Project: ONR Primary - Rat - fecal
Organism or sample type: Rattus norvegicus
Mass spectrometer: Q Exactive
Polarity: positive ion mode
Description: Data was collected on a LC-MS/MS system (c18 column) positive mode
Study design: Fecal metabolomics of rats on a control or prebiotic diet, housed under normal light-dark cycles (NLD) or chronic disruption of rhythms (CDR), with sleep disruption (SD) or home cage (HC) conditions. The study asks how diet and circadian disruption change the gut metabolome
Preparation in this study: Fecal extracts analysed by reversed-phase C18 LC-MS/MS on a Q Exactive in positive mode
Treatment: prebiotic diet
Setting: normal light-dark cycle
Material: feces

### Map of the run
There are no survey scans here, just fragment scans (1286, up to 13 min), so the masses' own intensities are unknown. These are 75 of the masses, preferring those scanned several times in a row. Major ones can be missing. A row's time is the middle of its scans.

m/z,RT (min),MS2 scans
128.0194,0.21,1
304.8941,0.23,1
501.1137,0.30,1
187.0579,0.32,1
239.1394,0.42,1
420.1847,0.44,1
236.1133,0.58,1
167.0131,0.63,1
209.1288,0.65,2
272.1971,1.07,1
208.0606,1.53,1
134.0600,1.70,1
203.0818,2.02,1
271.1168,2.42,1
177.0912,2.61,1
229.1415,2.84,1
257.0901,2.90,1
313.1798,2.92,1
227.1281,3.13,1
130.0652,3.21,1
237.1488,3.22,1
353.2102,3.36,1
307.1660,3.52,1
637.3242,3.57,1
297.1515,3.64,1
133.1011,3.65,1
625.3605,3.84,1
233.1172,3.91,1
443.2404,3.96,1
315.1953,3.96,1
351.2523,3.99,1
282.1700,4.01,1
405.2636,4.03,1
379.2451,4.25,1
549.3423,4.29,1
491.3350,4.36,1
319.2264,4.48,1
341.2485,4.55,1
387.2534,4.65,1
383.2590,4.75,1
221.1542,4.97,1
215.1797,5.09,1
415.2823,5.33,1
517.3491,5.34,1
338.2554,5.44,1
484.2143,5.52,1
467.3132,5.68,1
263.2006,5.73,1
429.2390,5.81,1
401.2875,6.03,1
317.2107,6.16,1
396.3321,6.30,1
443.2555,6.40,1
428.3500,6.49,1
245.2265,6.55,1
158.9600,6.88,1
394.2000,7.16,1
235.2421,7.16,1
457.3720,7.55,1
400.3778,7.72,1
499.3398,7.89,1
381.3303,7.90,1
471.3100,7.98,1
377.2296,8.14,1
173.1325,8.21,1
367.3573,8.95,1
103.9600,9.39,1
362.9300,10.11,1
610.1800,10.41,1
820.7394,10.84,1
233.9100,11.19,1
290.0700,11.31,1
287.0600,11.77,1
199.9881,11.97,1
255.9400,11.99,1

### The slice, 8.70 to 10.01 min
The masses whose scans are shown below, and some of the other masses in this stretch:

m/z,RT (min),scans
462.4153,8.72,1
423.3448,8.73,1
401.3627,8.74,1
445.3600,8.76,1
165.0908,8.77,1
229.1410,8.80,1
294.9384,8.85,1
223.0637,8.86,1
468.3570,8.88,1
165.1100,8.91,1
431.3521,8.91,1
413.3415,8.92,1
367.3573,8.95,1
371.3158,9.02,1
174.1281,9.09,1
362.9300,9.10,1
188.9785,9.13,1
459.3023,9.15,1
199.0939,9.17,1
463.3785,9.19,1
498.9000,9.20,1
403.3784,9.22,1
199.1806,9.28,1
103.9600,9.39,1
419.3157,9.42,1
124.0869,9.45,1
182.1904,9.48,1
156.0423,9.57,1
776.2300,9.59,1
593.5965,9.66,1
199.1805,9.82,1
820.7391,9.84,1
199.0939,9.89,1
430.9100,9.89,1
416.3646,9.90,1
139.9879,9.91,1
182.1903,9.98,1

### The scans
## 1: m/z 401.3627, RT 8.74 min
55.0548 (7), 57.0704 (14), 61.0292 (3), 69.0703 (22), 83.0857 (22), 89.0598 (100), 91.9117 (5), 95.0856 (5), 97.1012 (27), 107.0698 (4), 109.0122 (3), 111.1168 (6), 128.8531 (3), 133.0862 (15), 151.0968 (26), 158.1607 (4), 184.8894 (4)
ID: C24H49O4+; most likely C24H48O4 as [M+H]+. No structure assigned. Class: Organooxygen compounds.
Possible structures for C24H48O4 [M+H]+ (probability): 2-[2-[2-[(Z)-octadec-9-enoxy]ethoxy]ethoxy]ethanol, CCCCCCCCC=CCCCCCCCCOCCOCCOCCO: 0.47; other: 0.53
Peak formulas, by exact mass: 55.0548: C4H7+; 57.0704: C4H9+; 69.0703: C5H9+; 83.0857: C6H11+; 95.0856: C7H11+; 97.1012: C7H13+; 111.1168: C8H15+; 151.0968: C6H15O4+

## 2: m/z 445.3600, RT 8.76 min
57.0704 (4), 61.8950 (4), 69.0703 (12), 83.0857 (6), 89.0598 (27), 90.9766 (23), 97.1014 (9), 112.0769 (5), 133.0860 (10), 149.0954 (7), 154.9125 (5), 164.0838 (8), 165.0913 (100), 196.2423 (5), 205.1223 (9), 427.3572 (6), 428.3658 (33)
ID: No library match. No confident formula. Fragments with one fitting formula: 133.0860 C6H13O3+, 97.1014 C7H13+, 89.0598 C4H9O2+, 83.0857 C6H11+, 69.0703 C5H9+. Often a marker: 89.0598 (polyethylene glycol unit); isomers are possible.

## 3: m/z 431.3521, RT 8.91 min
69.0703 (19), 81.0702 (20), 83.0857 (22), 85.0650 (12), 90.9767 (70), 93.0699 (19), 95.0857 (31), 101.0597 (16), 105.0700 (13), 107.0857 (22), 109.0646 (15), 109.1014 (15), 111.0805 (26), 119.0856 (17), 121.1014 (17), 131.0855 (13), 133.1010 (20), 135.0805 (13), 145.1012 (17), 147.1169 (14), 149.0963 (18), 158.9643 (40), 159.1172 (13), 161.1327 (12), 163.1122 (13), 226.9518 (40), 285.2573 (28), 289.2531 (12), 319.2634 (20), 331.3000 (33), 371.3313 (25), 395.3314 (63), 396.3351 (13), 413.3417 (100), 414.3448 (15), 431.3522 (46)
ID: The ion is C28H47O3+. Class: Steroids and steroid derivatives.
Peak formulas, by exact mass: 69.0703: C5H9+; 81.0702: C6H9+; 83.0857: C6H11+; 85.0650: C5H9O+; 93.0699: C7H9+; 95.0857: C7H11+; 101.0597: C5H9O2+; 105.0700: C8H9+; 107.0857: C8H11+; 109.0646: C7H9O+; 109.1014: C8H13+; 111.0805: C7H11O+; 119.0856: C9H11+; 121.1014: C9H13+; 131.0855: C10H11+; 133.1010: C10H13+; 135.0805: C9H11O+; 145.1012: C11H13+; 147.1169: C11H15+; 149.0963: C10H13O+; 159.1172: C12H15+; 161.1327: C12H17+; 163.1122: C11H15O+; 285.2573: C21H33+; 289.2531: C20H33O+; 319.2634: C21H35O2+; 331.3000: C23H39O+; 371.3313: C26H43O+ loss of C2H4O2; 395.3314: C28H43O+ loss of 2 H2O; 413.3417: C28H45O2+ loss of H2O; 431.3522: C28H47O3+ (precursor)

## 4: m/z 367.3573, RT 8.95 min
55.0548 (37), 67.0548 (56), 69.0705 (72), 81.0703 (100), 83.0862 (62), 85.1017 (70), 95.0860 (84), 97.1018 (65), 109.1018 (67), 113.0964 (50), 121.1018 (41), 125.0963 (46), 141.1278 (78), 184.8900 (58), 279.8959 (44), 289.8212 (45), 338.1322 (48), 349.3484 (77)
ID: Tentatively the lipid FA 24:1 (C24H46O2, [M+H]+).
Peak formulas, by exact mass: 55.0548: C4H7+; 67.0548: C5H7+; 69.0705: C5H9+; 81.0703: C6H9+; 83.0862: C6H11+; 85.1017: C6H13+; 95.0860: C7H11+; 97.1018: C7H13+; 109.1018: C8H13+; 113.0964: C7H13O+; 121.1018: C9H13+; 125.0963: C8H13O+; 141.1278: C9H17O+; 349.3484: C24H45O+ loss of H2O

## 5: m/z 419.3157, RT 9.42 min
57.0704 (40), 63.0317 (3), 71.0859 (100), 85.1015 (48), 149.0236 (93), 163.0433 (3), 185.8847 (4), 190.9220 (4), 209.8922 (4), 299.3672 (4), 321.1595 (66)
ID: C26H43O4+; most likely C26H42O4 as [M+H]+. No structure assigned. Class: Benzene and substituted derivatives.
Peak formulas, by exact mass: 57.0704: C4H9+; 71.0859: C5H11+; 85.1015: C6H13+; 149.0236: C8H5O3+

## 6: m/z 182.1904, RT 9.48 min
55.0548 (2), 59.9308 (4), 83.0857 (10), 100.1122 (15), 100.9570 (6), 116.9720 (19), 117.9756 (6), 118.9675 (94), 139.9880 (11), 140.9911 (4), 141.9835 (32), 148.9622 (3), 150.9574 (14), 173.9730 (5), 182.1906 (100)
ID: The ion is C12H24N+. Much of the strong signal is not assigned to this ion.

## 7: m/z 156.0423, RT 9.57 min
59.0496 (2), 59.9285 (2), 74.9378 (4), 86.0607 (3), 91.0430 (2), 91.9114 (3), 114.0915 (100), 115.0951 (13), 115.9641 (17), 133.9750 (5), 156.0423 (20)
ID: Likely inorganic or metal-containing ion. This scan alone may not settle the call.

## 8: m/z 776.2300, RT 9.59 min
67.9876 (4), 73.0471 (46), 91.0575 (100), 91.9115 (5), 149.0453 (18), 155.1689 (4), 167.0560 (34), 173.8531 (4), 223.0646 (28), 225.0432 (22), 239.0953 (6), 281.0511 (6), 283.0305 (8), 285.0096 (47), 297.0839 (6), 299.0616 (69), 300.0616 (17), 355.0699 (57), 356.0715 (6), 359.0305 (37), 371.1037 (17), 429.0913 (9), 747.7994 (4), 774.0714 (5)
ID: Likely siloxane background ion.

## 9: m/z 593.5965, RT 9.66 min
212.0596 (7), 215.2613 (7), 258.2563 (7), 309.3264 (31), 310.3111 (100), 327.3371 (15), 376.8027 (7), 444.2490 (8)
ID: [M+H]+ of C38H76N2O2; probably CCCCCCCCCCCCCCCCCC(=O)NCCNC(=O)CCCCCCCCCCCCCCCCC or a near isomer. Class: Fatty Acyls.
Peak formulas, by exact mass: 309.3264: C20H41N2+; 310.3111: C20H40NO+; 327.3371: C20H43N2O+

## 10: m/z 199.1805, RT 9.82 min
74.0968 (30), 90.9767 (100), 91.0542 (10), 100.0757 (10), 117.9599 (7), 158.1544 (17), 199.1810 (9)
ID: Tentative composition C11H23N2O+. Much of the strong signal is not assigned to this ion.

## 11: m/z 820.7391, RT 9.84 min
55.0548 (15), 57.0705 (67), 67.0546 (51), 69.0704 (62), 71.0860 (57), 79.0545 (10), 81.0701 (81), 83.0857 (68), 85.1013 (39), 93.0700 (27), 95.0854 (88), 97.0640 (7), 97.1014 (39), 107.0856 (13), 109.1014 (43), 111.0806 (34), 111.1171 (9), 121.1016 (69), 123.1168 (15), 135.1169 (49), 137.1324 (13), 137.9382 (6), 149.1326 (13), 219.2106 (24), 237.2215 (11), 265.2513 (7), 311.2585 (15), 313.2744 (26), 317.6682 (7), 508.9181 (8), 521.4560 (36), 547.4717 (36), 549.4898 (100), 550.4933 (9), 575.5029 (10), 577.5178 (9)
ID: Lipid: TG 48:2 (C51H94O6, [M+NH4]+). Only the total of carbons and double bonds is known.
Peak formulas, by exact mass: 55.0548: C4H7+; 57.0705: C4H9+; 67.0546: C5H7+; 69.0704: C5H9+; 71.0860: C5H11+; 79.0545: C6H7+; 81.0701: C6H9+; 83.0857: C6H11+; 85.1013: C6H13+; 93.0700: C7H9+; 95.0854: C7H11+; 97.0640: C6H9O+; 97.1014: C7H13+; 107.0856: C8H11+; 109.1014: C8H13+; 111.0806: C7H11O+; 111.1171: C8H15+; 121.1016: C9H13+; 123.1168: C9H15+; 135.1169: C10H15+; 137.1324: C10H17+; 149.1326: C11H17+; 219.2106: C16H27+; 237.2215: C16H29O+; 311.2585: C19H35O3+; 313.2744: C19H37O3+; 521.4560: C33H61O4+; 547.4717: C35H63O4+; 549.4898: C35H65O4+; 575.5029: C37H67O4+; 577.5178: C37H69O4+

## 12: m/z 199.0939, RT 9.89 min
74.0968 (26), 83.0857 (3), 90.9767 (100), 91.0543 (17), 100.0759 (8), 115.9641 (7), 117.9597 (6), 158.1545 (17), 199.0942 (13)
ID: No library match. No confident formula.

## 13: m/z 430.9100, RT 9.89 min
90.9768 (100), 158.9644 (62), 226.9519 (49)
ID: Likely salt cluster ion.

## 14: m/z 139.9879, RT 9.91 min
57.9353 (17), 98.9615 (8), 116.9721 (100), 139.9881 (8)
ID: Likely inorganic or metal-containing ion.

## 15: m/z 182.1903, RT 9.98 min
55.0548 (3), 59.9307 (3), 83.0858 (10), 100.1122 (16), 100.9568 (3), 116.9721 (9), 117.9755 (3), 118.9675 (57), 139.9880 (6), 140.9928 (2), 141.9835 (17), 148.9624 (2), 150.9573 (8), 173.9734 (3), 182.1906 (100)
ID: The ion is C12H24N+.

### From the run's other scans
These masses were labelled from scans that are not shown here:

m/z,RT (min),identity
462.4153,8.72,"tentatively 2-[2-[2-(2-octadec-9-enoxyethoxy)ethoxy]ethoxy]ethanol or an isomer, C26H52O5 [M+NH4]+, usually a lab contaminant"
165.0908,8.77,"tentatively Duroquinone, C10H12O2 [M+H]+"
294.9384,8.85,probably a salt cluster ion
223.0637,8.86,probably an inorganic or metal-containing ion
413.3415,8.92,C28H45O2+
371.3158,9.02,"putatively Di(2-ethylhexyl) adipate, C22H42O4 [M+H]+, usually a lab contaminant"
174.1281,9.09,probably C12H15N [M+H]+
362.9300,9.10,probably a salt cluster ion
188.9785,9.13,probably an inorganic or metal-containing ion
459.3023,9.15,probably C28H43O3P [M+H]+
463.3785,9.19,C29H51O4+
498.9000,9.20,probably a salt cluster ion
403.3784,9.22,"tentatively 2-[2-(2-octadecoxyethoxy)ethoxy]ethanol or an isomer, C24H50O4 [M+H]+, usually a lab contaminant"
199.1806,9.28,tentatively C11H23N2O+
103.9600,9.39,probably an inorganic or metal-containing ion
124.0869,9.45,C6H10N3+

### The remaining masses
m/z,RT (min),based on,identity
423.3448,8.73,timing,probably [M+Na]+ of the molecule that gives 401.3627 (C24H48O4)
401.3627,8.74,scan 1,probably C24H48O4 [M+H]+
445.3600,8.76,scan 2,unassigned
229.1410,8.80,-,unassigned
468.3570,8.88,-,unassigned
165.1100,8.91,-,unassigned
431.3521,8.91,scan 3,C28H47O3+
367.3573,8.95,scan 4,"tentatively FA 24:1, C24H46O2 [M+H]+"
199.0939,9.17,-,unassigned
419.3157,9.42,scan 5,probably C26H42O4 [M+H]+
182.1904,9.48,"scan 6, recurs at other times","probably C12H24N+ (the spectrum may be mixed) (perhaps background, or a peak's tail)"
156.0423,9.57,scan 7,probably an inorganic or metal-containing ion
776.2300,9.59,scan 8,probably a siloxane background ion
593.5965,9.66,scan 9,"likely CCCCCCCCCCCCCCCCCC(=O)NCCNC(=O)CCCCCCCCCCCCCCCCC or an isomer, C38H76N2O2 [M+H]+, usually a lab contaminant"
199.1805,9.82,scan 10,tentatively C11H23N2O+ (the spectrum may be mixed)
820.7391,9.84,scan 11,"TG 48:2, C51H94O6 [M+NH4]+"
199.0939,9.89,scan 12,unassigned
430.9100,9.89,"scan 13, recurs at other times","probably a salt cluster ion (perhaps background, or a peak's tail)"
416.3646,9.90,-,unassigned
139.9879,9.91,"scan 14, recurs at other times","probably an inorganic or metal-containing ion (perhaps background, or a peak's tail)"
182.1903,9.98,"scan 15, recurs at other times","probably C12H24N+ (perhaps background, or a peak's tail)"

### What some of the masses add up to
- At 8.74 min, 2 masses probably come from one molecule, C24H48O4: 401.3627 [M+H]+ and 423.3448 [M+Na]+.